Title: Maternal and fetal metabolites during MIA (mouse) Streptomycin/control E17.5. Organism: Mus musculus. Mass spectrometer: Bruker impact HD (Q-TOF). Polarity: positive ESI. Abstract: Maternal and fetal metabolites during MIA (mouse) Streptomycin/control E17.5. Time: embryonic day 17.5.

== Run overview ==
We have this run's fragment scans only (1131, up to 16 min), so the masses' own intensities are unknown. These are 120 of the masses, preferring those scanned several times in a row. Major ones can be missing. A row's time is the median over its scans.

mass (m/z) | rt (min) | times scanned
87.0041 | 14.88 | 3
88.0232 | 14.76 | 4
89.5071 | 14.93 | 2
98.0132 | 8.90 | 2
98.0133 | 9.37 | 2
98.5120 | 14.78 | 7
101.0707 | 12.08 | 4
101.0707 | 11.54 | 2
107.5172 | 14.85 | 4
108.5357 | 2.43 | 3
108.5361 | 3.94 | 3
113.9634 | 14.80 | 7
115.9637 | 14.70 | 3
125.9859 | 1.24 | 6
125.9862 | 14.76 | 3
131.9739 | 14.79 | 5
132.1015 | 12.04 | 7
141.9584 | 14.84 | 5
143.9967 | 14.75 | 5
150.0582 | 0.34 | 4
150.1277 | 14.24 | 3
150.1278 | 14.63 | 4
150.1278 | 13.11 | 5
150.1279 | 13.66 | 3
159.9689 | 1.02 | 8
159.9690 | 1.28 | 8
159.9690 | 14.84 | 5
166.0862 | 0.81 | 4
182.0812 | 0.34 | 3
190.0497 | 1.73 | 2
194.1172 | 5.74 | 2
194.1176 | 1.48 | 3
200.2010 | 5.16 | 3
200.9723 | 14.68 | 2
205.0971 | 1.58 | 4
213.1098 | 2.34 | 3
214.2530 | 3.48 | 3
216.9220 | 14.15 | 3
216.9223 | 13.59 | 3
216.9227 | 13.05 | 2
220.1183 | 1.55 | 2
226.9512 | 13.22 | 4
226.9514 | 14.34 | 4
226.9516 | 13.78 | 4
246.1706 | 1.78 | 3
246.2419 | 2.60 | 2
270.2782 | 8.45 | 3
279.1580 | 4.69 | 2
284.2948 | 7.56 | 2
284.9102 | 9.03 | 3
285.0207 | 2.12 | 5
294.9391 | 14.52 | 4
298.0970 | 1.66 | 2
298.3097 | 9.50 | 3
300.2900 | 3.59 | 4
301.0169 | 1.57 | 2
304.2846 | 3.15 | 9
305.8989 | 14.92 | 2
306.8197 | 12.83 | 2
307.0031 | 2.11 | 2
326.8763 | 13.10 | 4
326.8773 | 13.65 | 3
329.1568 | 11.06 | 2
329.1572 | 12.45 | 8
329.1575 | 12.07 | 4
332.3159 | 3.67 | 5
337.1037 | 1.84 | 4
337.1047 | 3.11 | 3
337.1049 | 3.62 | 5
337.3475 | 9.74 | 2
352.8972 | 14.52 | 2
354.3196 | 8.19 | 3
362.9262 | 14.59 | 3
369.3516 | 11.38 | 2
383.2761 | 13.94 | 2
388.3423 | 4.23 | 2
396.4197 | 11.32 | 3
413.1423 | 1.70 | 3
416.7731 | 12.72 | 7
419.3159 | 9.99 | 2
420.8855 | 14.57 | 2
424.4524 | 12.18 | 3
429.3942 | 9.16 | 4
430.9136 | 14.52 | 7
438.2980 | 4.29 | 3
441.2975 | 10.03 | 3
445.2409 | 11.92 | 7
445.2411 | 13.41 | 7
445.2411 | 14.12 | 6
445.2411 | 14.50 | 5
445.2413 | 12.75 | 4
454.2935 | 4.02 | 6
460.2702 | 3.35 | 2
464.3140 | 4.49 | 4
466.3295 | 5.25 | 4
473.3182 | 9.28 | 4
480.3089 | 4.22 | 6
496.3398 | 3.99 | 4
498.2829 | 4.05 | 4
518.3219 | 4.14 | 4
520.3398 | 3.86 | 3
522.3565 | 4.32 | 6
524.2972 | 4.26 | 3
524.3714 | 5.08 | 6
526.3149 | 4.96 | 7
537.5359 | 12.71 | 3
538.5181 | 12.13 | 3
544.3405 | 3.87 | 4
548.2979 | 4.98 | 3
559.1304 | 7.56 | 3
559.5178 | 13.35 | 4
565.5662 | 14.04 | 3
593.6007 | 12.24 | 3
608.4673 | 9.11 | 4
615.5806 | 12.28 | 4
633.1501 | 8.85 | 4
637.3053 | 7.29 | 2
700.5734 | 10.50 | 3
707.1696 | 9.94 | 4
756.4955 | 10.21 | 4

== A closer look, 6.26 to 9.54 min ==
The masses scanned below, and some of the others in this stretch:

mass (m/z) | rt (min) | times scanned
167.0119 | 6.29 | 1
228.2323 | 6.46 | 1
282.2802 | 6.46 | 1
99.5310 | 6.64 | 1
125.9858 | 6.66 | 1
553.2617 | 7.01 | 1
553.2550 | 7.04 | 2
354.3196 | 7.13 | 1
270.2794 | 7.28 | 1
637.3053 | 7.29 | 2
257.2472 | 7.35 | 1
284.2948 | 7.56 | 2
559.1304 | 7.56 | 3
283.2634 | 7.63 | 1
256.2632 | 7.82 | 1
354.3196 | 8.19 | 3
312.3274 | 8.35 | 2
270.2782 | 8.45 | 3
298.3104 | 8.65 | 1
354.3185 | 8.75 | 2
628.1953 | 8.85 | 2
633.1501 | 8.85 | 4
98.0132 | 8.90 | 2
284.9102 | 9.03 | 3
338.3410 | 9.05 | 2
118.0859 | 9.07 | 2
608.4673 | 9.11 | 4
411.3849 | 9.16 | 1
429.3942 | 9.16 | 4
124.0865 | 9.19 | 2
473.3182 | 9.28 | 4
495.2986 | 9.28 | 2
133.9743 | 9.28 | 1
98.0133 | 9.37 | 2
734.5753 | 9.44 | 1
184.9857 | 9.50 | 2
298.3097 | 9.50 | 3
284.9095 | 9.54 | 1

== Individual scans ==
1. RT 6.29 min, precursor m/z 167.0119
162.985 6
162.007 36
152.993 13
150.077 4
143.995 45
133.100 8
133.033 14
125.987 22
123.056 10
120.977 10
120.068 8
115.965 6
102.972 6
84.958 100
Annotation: Reads as inorganic or metal-containing ion. Confidence 0.80.

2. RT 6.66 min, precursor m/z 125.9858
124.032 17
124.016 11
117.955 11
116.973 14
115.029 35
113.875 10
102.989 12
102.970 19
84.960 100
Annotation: Reads as inorganic or metal-containing ion. Confidence 0.80.

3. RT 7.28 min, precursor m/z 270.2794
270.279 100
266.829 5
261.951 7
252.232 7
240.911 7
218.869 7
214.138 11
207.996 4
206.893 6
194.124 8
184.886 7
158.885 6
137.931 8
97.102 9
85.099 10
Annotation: Ion formula probably C17H36NO+.

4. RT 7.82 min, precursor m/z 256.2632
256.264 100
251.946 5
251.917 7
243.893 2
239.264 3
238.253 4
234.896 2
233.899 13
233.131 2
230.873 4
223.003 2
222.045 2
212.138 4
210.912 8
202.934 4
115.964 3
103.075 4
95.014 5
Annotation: Precursor loses H2O to 238.253.

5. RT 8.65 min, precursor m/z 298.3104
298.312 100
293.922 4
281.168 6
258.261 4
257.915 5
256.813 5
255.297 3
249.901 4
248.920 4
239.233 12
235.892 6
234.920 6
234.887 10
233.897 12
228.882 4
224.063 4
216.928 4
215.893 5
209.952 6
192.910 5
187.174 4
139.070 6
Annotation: Ion formula probably C19H40NO+.

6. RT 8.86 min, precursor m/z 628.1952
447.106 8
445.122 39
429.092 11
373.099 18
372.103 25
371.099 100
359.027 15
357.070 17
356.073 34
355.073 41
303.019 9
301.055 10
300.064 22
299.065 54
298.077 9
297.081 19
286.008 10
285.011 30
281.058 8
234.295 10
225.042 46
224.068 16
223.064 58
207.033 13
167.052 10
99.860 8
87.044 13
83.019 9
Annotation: Reads as siloxane background ion. Confidence 0.95.

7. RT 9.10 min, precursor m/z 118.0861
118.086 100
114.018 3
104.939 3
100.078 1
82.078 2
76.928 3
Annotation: Ion formula probably C5H12NO2+.

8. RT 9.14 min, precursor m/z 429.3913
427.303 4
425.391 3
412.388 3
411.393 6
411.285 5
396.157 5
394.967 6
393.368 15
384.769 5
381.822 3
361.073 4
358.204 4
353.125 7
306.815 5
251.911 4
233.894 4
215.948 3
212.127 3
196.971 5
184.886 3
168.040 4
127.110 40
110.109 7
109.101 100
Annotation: Composition C26H53O4+; not identified further. This scan alone may not settle the call. Confidence 0.93.
Peak assignments: m/z 109.101 C8H13+

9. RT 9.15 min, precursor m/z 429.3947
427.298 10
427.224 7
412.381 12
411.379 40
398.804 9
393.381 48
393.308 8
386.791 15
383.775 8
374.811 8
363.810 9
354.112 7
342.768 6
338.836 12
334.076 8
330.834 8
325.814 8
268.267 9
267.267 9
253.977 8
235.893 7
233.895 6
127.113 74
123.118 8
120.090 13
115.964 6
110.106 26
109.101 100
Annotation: Ion formula probably C26H53O4+.

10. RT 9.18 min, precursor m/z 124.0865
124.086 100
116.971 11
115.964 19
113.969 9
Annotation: Ion formula probably C6H10N3+.

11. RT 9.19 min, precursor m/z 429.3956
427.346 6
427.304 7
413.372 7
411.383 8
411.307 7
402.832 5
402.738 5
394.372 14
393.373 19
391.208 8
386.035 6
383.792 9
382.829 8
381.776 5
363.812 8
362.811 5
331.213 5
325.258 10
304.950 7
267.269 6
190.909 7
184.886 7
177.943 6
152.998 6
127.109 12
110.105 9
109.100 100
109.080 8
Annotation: Ion formula probably C26H53O4+. This scan alone may not settle the call. Confidence 0.81.
Peak assignments: m/z 109.100 C8H13+; m/z 267.269 C18H35O+; m/z 393.373 C26H49O2+ (2 H2O lost); m/z 411.383 C26H51O3+ (H2O lost)

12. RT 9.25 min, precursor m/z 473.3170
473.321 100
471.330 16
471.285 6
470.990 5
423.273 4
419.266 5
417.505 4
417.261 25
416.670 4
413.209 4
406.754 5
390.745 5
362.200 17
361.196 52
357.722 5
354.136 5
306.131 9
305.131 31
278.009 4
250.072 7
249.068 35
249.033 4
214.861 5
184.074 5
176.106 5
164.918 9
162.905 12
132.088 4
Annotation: Ion formula probably C31H41N2O2+. This ion alone may not settle the call.

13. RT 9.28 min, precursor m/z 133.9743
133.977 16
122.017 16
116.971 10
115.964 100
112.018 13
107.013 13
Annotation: Reads as inorganic or metal-containing ion. This scan alone may not settle the call. Confidence 0.72.

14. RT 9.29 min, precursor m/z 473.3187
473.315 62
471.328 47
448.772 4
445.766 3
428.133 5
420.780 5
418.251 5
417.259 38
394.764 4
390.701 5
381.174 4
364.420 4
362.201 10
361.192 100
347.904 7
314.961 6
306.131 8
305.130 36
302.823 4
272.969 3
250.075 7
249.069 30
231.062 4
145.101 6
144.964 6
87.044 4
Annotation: Ion C29H46O3P+, likely [M+H]+ of C29H45O3P; structure open. Confidence 0.89. Class: Benzene and substituted derivatives.
Peak assignments: m/z 145.101 C11H13+; m/z 305.130 C17H22O3P+; m/z 361.192 C21H30O3P+; m/z 417.259 C25H38O3P+ (C4H8 lost); m/z 473.315 C29H46O3P+ precursor
Ranked candidates for C29H45O3P [M+H]+: CC(C)(C)c1ccc(OP(C)(=O)Oc2ccc(C(C)(C)C)cc2C(C)(C)C)c(C(C)(C)C)c1 0.25; bis(2,4-ditert-butylphenyl) methyl phosphite, COP(Oc1ccc(C(C)(C)C)cc1C(C)(C)C)Oc1ccc(C(C)(C)C)cc1C(C)(C)C 0.14; Cc1cc(C(C)(C)C)c(OP(O)Oc2ccc(C(C)(C)C)cc2C(C)(C)C)c(C(C)(C)C)c1 0.11; other 0.50

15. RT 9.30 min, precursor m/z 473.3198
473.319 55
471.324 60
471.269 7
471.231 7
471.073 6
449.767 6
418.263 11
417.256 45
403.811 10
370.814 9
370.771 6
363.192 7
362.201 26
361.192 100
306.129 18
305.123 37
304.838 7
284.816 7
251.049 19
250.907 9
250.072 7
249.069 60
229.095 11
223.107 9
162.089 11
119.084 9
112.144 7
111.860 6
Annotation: Ion C29H46O3P+, likely [M+H]+ of C29H45O3P; structure open. Confidence 0.88. Class: Benzene and substituted derivatives. This scan alone may not settle the call.
Peak assignments: m/z 361.192 C21H30O3P+; m/z 417.256 C25H38O3P+ (C4H8 lost); m/z 473.319 C29H46O3P+ precursor
Ranked candidates for C29H45O3P [M+H]+: CC(C)(C)c1ccc(OP(C)(=O)Oc2ccc(C(C)(C)C)cc2C(C)(C)C)c(C(C)(C)C)c1 0.22; bis(2,4-ditert-butylphenyl) methyl phosphite, COP(Oc1ccc(C(C)(C)C)cc1C(C)(C)C)Oc1ccc(C(C)(C)C)cc1C(C)(C)C 0.12; Cc1cc(C(C)(C)C)c(OP(O)Oc2ccc(C(C)(C)C)cc2C(C)(C)C)c(C(C)(C)C)c1 0.10; other 0.56

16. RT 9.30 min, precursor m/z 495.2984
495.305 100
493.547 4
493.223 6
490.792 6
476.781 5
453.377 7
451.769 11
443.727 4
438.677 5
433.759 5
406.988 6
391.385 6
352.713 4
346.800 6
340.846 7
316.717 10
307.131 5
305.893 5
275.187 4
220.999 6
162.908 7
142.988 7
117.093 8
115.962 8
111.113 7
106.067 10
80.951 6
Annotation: Comes out with scan 14, and the two masses fit one molecule, C29H45O3P, as [M+H]+ there and [M+Na]+ here. The ion is then C29H45NaO3P+.

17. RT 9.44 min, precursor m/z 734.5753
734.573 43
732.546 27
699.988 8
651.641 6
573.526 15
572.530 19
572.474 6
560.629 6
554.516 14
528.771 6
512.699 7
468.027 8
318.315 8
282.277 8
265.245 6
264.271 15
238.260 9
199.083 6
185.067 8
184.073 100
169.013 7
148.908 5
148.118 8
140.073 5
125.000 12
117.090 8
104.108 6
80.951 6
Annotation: Ion formula probably C40H81NO8P+. Confidence 0.66. Class: Glycerophospholipids.
Peak assignments: m/z 104.108 C5H14NO+; m/z 117.090 C6H13O2+; m/z 125.000 C2H6O4P+; m/z 169.013 C7H5O5+; m/z 184.073 C5H15NO4P+; m/z 264.271 C18H34N+; m/z 318.315 C22H40N+; m/z 554.516 C34H68NO4+; m/z 573.526 C38H69O3+; m/z 734.573 C40H81NO8P+ precursor

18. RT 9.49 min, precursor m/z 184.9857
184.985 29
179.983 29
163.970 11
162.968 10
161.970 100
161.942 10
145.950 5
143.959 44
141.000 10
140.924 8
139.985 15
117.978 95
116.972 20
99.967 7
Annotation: Reads as inorganic or metal-containing ion. Confidence 0.80.

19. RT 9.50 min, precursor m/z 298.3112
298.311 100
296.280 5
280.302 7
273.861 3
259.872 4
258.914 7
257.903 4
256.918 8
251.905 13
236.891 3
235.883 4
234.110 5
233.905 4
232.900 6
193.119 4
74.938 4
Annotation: Ion formula probably C19H40NO+.

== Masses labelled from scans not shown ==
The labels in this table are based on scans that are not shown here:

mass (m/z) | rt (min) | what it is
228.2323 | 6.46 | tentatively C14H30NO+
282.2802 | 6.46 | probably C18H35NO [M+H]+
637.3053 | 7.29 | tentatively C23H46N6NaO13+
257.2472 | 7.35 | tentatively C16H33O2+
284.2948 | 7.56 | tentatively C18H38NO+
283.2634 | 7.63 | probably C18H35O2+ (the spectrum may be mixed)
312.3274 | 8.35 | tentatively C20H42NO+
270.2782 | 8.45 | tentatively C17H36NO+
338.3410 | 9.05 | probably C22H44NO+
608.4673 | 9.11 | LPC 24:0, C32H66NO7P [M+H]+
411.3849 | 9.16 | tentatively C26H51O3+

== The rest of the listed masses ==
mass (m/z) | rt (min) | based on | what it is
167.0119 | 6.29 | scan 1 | probably an inorganic or metal-containing ion
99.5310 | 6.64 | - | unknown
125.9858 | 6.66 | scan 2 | probably an inorganic or metal-containing ion
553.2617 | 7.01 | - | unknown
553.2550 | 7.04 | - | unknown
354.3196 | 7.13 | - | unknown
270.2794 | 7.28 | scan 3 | tentatively C17H36NO+
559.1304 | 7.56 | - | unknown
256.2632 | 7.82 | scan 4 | unknown
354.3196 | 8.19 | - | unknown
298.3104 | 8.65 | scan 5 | tentatively C19H40NO+
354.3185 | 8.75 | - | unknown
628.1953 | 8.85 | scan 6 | probably a siloxane background ion
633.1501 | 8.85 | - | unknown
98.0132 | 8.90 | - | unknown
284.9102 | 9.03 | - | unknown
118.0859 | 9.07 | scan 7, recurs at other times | tentatively C5H12NO2+ (perhaps background, or a peak's tail)
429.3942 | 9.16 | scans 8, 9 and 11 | probably C26H53O4+
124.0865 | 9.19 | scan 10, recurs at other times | tentatively C6H10N3+ (perhaps background, or a peak's tail)
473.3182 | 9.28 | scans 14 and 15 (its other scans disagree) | probably C29H45O3P [M+H]+
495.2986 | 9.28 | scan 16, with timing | probably [M+Na]+ of the molecule that gives 473.3182 (C29H45O3P)
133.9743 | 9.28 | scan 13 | probably an inorganic or metal-containing ion
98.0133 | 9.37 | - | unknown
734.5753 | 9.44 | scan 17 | tentatively C40H81NO8P+
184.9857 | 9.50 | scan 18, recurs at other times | probably an inorganic or metal-containing ion (perhaps background, or a peak's tail)
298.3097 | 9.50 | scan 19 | tentatively C19H40NO+
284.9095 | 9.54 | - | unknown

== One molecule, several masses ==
- At 9.28 min, 2 masses probably come from one molecule, C29H45O3P: 473.3182 [M+H]+ and 495.2986 [M+Na]+.